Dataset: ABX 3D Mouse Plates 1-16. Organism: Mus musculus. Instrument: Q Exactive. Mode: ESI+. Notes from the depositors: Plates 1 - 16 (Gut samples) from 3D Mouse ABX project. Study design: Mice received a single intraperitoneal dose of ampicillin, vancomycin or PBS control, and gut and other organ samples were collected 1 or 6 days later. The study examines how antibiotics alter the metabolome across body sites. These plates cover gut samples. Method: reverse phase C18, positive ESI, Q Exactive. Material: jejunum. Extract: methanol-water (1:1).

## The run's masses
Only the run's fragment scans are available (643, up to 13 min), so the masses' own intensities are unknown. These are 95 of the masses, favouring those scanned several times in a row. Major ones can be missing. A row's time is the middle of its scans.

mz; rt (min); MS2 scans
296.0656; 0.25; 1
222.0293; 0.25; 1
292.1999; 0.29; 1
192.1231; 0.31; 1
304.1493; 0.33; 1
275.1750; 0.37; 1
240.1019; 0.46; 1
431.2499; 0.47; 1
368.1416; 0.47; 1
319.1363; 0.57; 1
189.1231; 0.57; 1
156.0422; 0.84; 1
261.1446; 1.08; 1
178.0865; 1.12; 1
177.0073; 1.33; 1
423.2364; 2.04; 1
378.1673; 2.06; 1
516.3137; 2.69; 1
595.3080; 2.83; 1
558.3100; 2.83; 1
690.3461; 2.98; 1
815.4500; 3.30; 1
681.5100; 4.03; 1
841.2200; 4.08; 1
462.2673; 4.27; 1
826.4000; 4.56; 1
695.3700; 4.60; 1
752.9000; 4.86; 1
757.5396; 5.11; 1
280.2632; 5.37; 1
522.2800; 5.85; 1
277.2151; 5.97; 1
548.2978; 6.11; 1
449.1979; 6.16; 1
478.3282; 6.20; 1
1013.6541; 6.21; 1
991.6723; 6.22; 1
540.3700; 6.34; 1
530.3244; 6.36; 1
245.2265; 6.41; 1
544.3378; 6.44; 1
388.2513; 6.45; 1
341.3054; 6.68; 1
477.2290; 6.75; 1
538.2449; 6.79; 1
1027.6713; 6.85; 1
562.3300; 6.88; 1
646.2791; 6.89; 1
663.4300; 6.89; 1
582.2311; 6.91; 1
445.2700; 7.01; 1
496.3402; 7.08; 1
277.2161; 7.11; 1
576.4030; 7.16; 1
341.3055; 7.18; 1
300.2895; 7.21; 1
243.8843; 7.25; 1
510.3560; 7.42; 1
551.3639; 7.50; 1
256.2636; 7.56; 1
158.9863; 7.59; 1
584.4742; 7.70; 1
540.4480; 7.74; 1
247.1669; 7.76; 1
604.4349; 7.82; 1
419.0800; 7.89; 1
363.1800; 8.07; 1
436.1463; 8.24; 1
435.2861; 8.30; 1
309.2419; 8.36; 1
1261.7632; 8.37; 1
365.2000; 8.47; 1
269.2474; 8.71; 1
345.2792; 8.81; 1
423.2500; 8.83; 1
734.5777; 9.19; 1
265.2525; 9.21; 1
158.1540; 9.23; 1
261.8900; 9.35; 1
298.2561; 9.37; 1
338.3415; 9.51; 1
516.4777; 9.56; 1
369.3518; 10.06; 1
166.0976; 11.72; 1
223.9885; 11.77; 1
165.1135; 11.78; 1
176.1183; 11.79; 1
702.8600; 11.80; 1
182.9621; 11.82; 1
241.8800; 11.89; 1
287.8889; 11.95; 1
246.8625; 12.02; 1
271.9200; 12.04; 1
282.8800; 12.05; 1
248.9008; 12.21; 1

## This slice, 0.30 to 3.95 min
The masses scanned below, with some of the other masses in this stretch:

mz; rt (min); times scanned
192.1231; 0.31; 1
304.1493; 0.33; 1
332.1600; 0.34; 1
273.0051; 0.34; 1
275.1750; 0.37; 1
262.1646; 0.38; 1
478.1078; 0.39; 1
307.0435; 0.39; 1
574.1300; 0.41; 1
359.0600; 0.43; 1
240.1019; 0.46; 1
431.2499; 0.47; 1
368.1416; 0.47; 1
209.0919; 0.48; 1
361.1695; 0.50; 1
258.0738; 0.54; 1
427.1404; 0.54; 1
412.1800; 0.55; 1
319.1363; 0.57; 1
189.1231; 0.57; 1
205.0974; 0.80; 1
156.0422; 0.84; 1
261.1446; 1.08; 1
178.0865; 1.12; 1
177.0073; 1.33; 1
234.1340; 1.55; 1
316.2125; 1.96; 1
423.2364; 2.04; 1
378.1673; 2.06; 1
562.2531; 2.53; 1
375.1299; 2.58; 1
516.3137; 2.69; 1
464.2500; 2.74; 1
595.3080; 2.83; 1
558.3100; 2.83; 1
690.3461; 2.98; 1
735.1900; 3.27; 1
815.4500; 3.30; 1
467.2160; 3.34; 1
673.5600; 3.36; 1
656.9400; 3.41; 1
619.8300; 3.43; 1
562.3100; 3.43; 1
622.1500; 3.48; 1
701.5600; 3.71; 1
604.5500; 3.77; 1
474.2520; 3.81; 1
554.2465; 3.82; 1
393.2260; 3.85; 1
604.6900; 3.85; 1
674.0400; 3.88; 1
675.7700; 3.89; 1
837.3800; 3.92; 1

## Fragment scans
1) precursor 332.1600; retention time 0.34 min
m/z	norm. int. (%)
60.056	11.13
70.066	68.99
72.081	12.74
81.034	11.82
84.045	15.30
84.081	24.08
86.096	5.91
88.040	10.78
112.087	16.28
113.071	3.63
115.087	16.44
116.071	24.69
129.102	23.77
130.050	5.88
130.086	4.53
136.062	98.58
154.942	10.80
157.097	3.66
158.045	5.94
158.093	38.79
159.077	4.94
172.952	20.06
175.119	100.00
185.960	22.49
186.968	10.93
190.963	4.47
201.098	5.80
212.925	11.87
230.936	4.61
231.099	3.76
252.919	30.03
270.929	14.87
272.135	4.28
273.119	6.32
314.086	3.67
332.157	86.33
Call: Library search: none. No formula scored well. Fragments with one fitting formula: 158.045 C6H8NO4+, 136.062 C5H6N5+, 130.050 C5H8NO3+, 129.102 C6H13N2O+, 116.071 C5H10NO2+, 115.087 C5H11N2O+, 112.087 C5H10N3+, 88.040 C3H6NO2+, 86.096 C5H12N+, 84.081 C5H10N+, 84.045 C4H6NO+, 81.034 C5H5O+, 72.081 C4H10N+, 70.066 C4H8N+. Commonly read as 136.062 (protonated adenine), 84.081 (lysine or pipecolate immonium), 84.045 (glutamate or glutamine fragment), though other structures fit.

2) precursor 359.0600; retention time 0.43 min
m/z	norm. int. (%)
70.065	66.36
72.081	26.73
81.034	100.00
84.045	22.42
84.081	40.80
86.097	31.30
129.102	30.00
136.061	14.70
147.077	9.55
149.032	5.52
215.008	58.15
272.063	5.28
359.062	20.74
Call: Tentatively COP(=O)(O)OCC1OC(n2cc(C)c(=O)[nH]c2=O)CC1O or a related isomer (C11H17N2O8P, [M+Na]+).
Annotated peaks:
  70.065: C4H8N+
  72.081: C4H10N+
  81.034: C5H5O+
  84.045: C4H6NO+
  84.081: C5H10N+
  86.097: C5H12N+
  129.102: C6H13N2O+
  136.061: C4H10NO4+
  147.077: C5H11N2O3+
  149.032: C5H6N2NaO2+
  359.062: C11H17N2NaO8P+ (precursor)
Possible structures for C11H17N2O8P [M+Na]+ (probability):
  COP(=O)(O)OCC1OC(n2cc(C)c(=O)[nH]c2=O)CC1O (0.21)
  Cc1cn(C2CC(O)C(COCP(=O)(O)O)O2)c(=O)[nH]c1=O (0.08)
  Cc1cn(C2CC(O)C(C)(OCP(=O)(O)O)O2)c(=O)[nH]c1=O (0.04)
  not listed (0.67)

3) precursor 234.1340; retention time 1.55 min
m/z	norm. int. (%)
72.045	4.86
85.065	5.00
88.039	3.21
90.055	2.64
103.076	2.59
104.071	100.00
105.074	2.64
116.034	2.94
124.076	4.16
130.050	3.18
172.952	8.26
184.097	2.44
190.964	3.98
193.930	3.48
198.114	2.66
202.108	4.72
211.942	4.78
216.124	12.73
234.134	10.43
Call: [M+H]+ of C10H19NO5; best candidate, uncertain: Methyl pantothenate, COC(=O)CCNC(=O)C(O)C(C)(C)CO.
Annotated peaks:
  72.045: C3H6NO+
  85.065: C5H9O+
  104.071: C4H10NO2+
  124.076: C7H10NO+
  202.108: C9H16NO4+ loss of CH4O
  216.124: C10H18NO4+ loss of H2O
  234.134: C10H20NO5+ (precursor)
Possible structures for C10H19NO5 [M+H]+ (probability):
  Methyl pantothenate, COC(=O)CCNC(=O)C(O)C(C)(C)CO (0.63)
  not listed (0.37)

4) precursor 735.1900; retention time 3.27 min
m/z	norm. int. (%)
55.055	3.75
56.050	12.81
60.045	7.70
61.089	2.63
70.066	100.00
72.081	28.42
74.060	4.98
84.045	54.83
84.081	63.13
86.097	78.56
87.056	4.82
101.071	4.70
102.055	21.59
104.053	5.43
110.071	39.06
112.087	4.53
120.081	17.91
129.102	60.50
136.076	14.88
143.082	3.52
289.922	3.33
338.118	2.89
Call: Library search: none. Tentative formulas, best first: C20H39N4O25+, score 0.25. Fragments with one fitting formula: 136.076 C8H10NO+, 129.102 C6H13N2O+, 120.081 C8H10N+, 110.071 C5H8N3+, 102.055 C4H8NO2+, 86.097 C5H12N+, 84.081 C5H10N+, 84.045 C4H6NO+, 72.081 C4H10N+, 70.066 C4H8N+, 60.045 C2H6NO+, 56.050 C3H6N+. Commonly read as 120.081 (phenylalanine immonium), 110.071 (histidine immonium), 86.097 (leucine or isoleucine immonium), though other structures fit.

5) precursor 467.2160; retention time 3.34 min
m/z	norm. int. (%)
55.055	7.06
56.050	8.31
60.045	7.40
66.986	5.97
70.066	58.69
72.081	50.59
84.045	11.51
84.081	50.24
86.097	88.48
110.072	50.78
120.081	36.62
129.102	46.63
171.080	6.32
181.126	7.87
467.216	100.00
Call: [M+Na]+ of C24H32N2O6; best candidate, uncertain: JBIR-94, COc1cc(CCC(=O)NCCCCNC(=O)CCc2ccc(O)c(OC)c2)ccc1O. This ion alone may not settle the call.
Annotated peaks:
  55.055: C4H7+
  56.050: C3H6N+
  60.045: C2H6NO+
  70.066: C4H8N+
  72.081: C4H10N+
  84.045: C4H6NO+
  84.081: C5H10N+
  86.097: C5H12N+
  120.081: C8H10N+
  129.102: C6H13N2O+
  171.080: C12H11O+
  467.216: C24H32N2NaO6+ (precursor)

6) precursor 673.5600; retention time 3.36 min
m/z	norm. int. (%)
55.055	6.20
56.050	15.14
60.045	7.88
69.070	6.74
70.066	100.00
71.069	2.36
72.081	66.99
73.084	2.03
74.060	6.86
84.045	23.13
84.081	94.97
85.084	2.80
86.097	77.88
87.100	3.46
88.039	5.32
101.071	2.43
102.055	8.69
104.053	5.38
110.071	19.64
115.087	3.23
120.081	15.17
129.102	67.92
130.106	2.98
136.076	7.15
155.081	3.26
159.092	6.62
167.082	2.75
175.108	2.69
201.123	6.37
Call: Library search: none. No formula scored well. Fragments with one fitting formula: 159.092 C10H11N2+, 136.076 C8H10NO+, 129.102 C6H13N2O+, 120.081 C8H10N+, 110.071 C5H8N3+, 102.055 C4H8NO2+, 88.039 C3H6NO2+, 86.097 C5H12N+, 84.081 C5H10N+, 84.045 C4H6NO+, 74.060 C3H8NO+, 72.081 C4H10N+, 70.066 C4H8N+, 69.070 C5H9+, 60.045 C2H6NO+, 56.050 C3H6N+, 55.055 C4H7+. Commonly read as 120.081 (phenylalanine immonium), 110.071 (histidine immonium), 86.097 (leucine or isoleucine immonium), though other structures fit.

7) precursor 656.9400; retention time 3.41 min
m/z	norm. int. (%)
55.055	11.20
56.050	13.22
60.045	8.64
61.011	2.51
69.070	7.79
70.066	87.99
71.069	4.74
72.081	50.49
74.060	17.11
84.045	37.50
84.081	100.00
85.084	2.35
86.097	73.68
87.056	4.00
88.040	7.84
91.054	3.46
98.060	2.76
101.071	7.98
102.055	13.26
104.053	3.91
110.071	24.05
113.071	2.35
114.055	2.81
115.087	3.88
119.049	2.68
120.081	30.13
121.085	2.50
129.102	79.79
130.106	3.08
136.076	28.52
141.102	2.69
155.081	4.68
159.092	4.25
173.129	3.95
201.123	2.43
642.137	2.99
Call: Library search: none. No formula scored well. Fragments with one fitting formula: 136.076 C8H10NO+, 129.102 C6H13N2O+, 120.081 C8H10N+, 110.071 C5H8N3+, 102.055 C4H8NO2+, 101.071 C4H9N2O+, 88.040 C3H6NO2+, 86.097 C5H12N+, 84.081 C5H10N+, 84.045 C4H6NO+, 74.060 C3H8NO+, 72.081 C4H10N+, 70.066 C4H8N+, 69.070 C5H9+, 60.045 C2H6NO+, 56.050 C3H6N+, 55.055 C4H7+. Commonly read as 136.076 (tyrosine immonium), 120.081 (phenylalanine immonium), 110.071 (histidine immonium), though other structures fit.

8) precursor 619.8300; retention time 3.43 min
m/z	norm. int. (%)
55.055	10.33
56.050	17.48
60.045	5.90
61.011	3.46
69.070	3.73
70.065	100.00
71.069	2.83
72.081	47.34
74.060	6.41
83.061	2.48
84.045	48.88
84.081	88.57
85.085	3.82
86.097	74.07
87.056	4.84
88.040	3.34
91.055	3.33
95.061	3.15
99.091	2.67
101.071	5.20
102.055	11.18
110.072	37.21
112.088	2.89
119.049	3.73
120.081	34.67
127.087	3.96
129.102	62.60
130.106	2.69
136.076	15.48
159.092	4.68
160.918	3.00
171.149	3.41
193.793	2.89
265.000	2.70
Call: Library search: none. No formula scored well. Fragments with one fitting formula: 136.076 C8H10NO+, 129.102 C6H13N2O+, 120.081 C8H10N+, 110.072 C5H8N3+, 102.055 C4H8NO2+, 101.071 C4H9N2O+, 86.097 C5H12N+, 84.081 C5H10N+, 84.045 C4H6NO+, 74.060 C3H8NO+, 72.081 C4H10N+, 70.065 C4H8N+, 60.045 C2H6NO+, 56.050 C3H6N+, 55.055 C4H7+. Commonly read as 136.076 (tyrosine immonium), 120.081 (phenylalanine immonium), 110.072 (histidine immonium), though other structures fit.

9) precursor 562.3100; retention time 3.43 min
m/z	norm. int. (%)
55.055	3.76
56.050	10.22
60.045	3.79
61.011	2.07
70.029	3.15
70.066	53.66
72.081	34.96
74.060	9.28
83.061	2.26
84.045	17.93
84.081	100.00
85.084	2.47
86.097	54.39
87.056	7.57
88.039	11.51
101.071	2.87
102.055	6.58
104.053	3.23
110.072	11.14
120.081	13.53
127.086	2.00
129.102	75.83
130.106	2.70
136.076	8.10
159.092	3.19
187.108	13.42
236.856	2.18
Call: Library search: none. No formula scored well. Fragments with one fitting formula: 136.076 C8H10NO+, 129.102 C6H13N2O+, 120.081 C8H10N+, 110.072 C5H8N3+, 102.055 C4H8NO2+, 88.039 C3H6NO2+, 87.056 C3H7N2O+, 86.097 C5H12N+, 84.081 C5H10N+, 84.045 C4H6NO+, 74.060 C3H8NO+, 72.081 C4H10N+, 70.066 C4H8N+, 56.050 C3H6N+. Commonly read as 86.097 (leucine or isoleucine immonium), 84.081 (lysine or pipecolate immonium), 84.045 (glutamate or glutamine fragment), though other structures fit.

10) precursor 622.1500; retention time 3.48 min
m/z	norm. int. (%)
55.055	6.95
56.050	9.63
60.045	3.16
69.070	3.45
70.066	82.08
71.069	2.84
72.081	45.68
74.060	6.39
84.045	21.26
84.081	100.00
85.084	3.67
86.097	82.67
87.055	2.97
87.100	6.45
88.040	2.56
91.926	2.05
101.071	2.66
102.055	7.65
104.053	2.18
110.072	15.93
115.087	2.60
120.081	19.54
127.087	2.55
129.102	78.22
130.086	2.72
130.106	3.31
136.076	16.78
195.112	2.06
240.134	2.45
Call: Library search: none. No formula scored well. Fragments with one fitting formula: 136.076 C8H10NO+, 129.102 C6H13N2O+, 120.081 C8H10N+, 110.072 C5H8N3+, 102.055 C4H8NO2+, 86.097 C5H12N+, 84.081 C5H10N+, 84.045 C4H6NO+, 74.060 C3H8NO+, 72.081 C4H10N+, 70.066 C4H8N+, 56.050 C3H6N+, 55.055 C4H7+. Commonly read as 136.076 (tyrosine immonium), 120.081 (phenylalanine immonium), 110.072 (histidine immonium), though other structures fit.

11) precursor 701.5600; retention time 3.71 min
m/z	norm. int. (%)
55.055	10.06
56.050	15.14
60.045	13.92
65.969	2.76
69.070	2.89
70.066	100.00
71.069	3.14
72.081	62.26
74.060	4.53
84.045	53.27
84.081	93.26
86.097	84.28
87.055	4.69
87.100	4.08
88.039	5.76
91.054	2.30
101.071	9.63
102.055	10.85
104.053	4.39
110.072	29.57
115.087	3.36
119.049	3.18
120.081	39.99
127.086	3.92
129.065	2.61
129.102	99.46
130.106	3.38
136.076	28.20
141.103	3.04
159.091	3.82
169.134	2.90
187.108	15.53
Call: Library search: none. Tentative formulas, best first: C39H78N2O6P+, score 0.48. Fragments with one fitting formula: 136.076 C8H10NO+, 129.102 C6H13N2O+, 120.081 C8H10N+, 110.072 C5H8N3+, 102.055 C4H8NO2+, 101.071 C4H9N2O+, 88.039 C3H6NO2+, 86.097 C5H12N+, 84.081 C5H10N+, 84.045 C4H6NO+, 72.081 C4H10N+, 70.066 C4H8N+, 60.045 C2H6NO+, 56.050 C3H6N+, 55.055 C4H7+. Commonly read as 136.076 (tyrosine immonium), 120.081 (phenylalanine immonium), 110.072 (histidine immonium), though other structures fit.

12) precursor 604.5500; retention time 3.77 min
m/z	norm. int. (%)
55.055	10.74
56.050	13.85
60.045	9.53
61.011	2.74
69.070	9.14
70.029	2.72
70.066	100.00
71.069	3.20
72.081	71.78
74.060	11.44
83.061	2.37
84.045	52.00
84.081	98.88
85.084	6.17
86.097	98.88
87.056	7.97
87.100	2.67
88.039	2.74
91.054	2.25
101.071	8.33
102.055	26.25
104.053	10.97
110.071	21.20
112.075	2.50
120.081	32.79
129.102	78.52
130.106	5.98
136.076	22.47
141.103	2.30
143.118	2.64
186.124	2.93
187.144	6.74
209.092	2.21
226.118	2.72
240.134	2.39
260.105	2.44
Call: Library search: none. Tentative formulas, best first: C35H74NO6+, score 0.62. If C35H74NO6+: fragment formulas: 69.070 C5H9+, 55.055 C4H7+.

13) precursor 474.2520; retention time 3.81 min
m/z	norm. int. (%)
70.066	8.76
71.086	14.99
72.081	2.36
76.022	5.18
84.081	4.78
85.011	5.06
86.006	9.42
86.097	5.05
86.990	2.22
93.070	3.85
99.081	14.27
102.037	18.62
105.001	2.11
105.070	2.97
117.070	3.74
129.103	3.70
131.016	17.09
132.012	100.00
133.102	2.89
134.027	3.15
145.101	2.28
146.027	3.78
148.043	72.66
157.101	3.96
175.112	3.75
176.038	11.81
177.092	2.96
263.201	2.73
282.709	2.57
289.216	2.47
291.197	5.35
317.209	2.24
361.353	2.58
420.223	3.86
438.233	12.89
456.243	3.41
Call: Likely formula C23H39NO7S ([M+H]+, ion C23H40NO7S+).
Annotated peaks:
  70.066: C4H8N+
  71.086: C5H11+
  76.022: C2H6NS+
  84.081: C5H10N+
  85.011: C4H5S+
  86.006: C3H4NS+
  86.097: C5H12N+
  99.081: C6H11O+
  102.037: C4H8NS+
  131.016: C5H7O2S+
  132.012: C4H6NO2S+
  148.043: C5H10NO2S+
  176.038: C6H10NO3S+
  291.197: C18H27O3+
  438.233: C23H36NO5S+ loss of 2 H2O

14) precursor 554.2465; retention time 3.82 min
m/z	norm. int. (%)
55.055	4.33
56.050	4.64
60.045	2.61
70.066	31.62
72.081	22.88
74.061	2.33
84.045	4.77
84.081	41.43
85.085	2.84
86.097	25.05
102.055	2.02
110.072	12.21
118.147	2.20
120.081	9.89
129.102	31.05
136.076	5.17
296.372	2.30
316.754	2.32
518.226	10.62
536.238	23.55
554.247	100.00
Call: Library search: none. Tentative formulas, best first: C27H37N3NaO8+, score 0.33. Precursor loses H2O to 536.238, 2 H2O to 518.226. Fragments with one fitting formula: 136.076 C8H10NO+, 129.102 C6H13N2O+, 120.081 C8H10N+, 86.097 C5H12N+, 84.081 C5H10N+, 84.045 C4H6NO+, 74.061 C3H8NO+, 72.081 C4H10N+, 70.066 C4H8N+, 60.045 C2H6NO+, 56.050 C3H6N+, 55.055 C4H7+. Commonly read as 120.081 (phenylalanine immonium), 86.097 (leucine or isoleucine immonium), 84.081 (lysine or pipecolate immonium), though other structures fit.

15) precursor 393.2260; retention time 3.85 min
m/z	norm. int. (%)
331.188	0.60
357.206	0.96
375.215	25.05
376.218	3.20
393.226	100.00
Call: [M+Na]+ of C20H34O6; best candidate, uncertain: 6-keto-PGF1a, CCCCCC(O)C=CC1C(O)CC(O)C1CC(=O)CCCCC(=O)O.
Annotated peaks:
  375.215: C20H32NaO5+ loss of H2O
  393.226: C20H34NaO6+ (precursor)
Possible structures for C20H34O6 [M+Na]+ (probability):
  6-keto-PGF1a, CCCCCC(O)C=CC1C(O)CC(O)C1CC(=O)CCCCC(=O)O (0.65)
  TXB2, CCCCCC(O)C=CC1OC(O)CC(O)C1CC=CCCCC(=O)O (0.12)
  19R-Hydroxy-PGE1, CC(O)CCCC(O)C=CC1C(O)CC(=O)C1CCCCCCC(=O)O (0.06)
  not listed (0.17)

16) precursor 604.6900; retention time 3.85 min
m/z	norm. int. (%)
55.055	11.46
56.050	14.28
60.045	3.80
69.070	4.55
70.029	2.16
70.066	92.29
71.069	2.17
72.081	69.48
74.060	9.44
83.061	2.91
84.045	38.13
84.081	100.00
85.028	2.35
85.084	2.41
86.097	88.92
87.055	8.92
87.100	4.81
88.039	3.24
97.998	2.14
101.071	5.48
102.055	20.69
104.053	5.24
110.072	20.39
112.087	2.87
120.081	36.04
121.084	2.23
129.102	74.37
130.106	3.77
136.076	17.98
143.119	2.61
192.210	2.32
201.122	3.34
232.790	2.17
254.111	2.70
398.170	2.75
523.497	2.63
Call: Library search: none. No formula scored well. Fragments with one fitting formula: 136.076 C8H10NO+, 129.102 C6H13N2O+, 120.081 C8H10N+, 110.072 C5H8N3+, 102.055 C4H8NO2+, 101.071 C4H9N2O+, 87.055 C3H7N2O+, 86.097 C5H12N+, 84.081 C5H10N+, 84.045 C4H6NO+, 74.060 C3H8NO+, 72.081 C4H10N+, 70.066 C4H8N+, 56.050 C3H6N+, 55.055 C4H7+. Commonly read as 136.076 (tyrosine immonium), 120.081 (phenylalanine immonium), 110.072 (histidine immonium), though other structures fit.

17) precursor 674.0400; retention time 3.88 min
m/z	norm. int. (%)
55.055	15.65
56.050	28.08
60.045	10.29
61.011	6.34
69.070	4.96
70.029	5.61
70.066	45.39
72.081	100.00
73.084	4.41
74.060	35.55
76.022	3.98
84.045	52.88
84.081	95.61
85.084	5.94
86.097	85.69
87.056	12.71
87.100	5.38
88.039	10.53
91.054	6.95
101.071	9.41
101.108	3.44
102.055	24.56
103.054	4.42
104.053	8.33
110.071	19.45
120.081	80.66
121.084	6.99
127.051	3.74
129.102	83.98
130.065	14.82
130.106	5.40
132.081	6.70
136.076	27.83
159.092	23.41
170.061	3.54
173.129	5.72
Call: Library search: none. No formula scored well. Fragments with one fitting formula: 159.092 C10H11N2+, 136.076 C8H10NO+, 132.081 C9H10N+, 130.065 C9H8N+, 129.102 C6H13N2O+, 120.081 C8H10N+, 110.071 C5H8N3+, 102.055 C4H8NO2+, 101.071 C4H9N2O+, 91.054 C7H7+, 88.039 C3H6NO2+, 87.056 C3H7N2O+, 86.097 C5H12N+, 84.081 C5H10N+, 84.045 C4H6NO+, 74.060 C3H8NO+, 72.081 C4H10N+, 70.066 C4H8N+, 70.029 C3H4NO+, 60.045 C2H6NO+, 56.050 C3H6N+, 55.055 C4H7+. Commonly read as 159.092 (tryptophan immonium), 136.076 (tyrosine immonium), 120.081 (phenylalanine immonium), though other structures fit.

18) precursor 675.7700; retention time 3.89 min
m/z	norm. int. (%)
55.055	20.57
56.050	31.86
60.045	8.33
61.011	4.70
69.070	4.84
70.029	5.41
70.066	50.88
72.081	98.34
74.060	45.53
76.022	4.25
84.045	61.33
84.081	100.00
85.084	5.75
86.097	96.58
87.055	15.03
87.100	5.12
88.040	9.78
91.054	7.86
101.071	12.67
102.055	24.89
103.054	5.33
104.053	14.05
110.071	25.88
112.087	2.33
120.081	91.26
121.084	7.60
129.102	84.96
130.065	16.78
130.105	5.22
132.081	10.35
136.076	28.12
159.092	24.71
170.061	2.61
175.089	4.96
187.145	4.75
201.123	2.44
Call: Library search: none. No formula scored well. Fragments with one fitting formula: 159.092 C10H11N2+, 136.076 C8H10NO+, 132.081 C9H10N+, 130.065 C9H8N+, 129.102 C6H13N2O+, 120.081 C8H10N+, 110.071 C5H8N3+, 103.054 C8H7+, 102.055 C4H8NO2+, 101.071 C4H9N2O+, 91.054 C7H7+, 88.040 C3H6NO2+, 87.055 C3H7N2O+, 86.097 C5H12N+, 84.081 C5H10N+, 84.045 C4H6NO+, 74.060 C3H8NO+, 72.081 C4H10N+, 70.066 C4H8N+, 70.029 C3H4NO+, 60.045 C2H6NO+, 56.050 C3H6N+, 55.055 C4H7+. Commonly read as 159.092 (tryptophan immonium), 136.076 (tyrosine immonium), 130.065 (indole methylene), though other structures fit.

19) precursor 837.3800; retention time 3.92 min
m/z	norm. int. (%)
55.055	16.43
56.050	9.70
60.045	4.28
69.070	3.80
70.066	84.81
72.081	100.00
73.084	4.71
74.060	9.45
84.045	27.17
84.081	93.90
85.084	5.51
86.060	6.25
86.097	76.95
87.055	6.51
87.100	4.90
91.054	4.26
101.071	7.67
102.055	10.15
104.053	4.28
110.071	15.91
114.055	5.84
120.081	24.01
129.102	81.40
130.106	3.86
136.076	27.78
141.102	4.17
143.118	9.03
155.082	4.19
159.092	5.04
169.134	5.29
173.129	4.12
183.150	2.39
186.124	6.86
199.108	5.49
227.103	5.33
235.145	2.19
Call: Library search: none. No formula scored well. Fragments with one fitting formula: 169.134 C9H17N2O+, 159.092 C10H11N2+, 143.118 C7H15N2O+, 136.076 C8H10NO+, 129.102 C6H13N2O+, 120.081 C8H10N+, 114.055 C5H8NO2+, 110.071 C5H8N3+, 102.055 C4H8NO2+, 101.071 C4H9N2O+, 87.055 C3H7N2O+, 86.097 C5H12N+, 86.060 C4H8NO+, 84.081 C5H10N+, 84.045 C4H6NO+, 74.060 C3H8NO+, 72.081 C4H10N+, 70.066 C4H8N+, 56.050 C3H6N+, 55.055 C4H7+. Commonly read as 136.076 (tyrosine immonium), 120.081 (phenylalanine immonium), 110.071 (histidine immonium), though other structures fit.

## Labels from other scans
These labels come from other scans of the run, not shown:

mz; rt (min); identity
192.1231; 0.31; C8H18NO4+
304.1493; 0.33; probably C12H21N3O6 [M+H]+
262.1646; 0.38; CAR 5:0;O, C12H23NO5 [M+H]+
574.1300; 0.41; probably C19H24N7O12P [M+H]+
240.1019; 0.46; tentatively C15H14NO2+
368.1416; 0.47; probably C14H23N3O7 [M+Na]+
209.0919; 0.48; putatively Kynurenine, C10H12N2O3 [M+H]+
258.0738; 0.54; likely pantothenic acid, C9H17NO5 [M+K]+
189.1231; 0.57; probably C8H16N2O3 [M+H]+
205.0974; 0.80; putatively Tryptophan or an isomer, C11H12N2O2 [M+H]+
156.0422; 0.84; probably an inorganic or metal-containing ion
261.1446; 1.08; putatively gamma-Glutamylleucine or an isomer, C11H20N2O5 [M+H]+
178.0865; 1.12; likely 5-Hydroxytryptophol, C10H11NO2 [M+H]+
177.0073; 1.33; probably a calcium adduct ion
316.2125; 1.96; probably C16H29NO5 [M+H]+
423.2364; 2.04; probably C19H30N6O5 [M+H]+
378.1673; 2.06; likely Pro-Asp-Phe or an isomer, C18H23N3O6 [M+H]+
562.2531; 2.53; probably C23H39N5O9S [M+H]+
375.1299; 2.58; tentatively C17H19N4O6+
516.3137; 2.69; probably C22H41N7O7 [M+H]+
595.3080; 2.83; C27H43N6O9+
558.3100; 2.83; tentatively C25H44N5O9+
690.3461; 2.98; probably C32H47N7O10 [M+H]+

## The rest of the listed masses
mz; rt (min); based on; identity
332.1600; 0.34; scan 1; not assigned
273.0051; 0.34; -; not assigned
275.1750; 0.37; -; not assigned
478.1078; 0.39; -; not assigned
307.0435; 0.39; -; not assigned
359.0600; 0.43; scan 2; tentatively COP(=O)(O)OCC1OC(n2cc(C)c(=O)[nH]c2=O)CC1O or an isomer, C11H17N2O8P [M+Na]+
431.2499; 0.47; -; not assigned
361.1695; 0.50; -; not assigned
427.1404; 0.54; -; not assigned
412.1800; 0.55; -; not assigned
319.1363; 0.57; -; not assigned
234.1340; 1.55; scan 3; tentatively Methyl pantothenate, C10H19NO5 [M+H]+
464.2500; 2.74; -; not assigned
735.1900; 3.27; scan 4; not assigned
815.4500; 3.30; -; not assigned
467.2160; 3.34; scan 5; tentatively JBIR-94, C24H32N2O6 [M+Na]+
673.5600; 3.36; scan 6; not assigned
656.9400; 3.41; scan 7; not assigned
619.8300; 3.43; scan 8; not assigned
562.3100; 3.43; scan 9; not assigned
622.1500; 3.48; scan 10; not assigned
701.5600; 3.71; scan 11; not assigned
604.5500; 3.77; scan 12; not assigned
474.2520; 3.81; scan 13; probably C23H39NO7S [M+H]+
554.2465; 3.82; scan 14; not assigned
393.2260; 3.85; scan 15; tentatively 6-keto-PGF1a, C20H34O6 [M+Na]+
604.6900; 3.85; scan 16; not assigned
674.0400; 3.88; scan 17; not assigned
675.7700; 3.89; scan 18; not assigned
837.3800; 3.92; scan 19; not assigned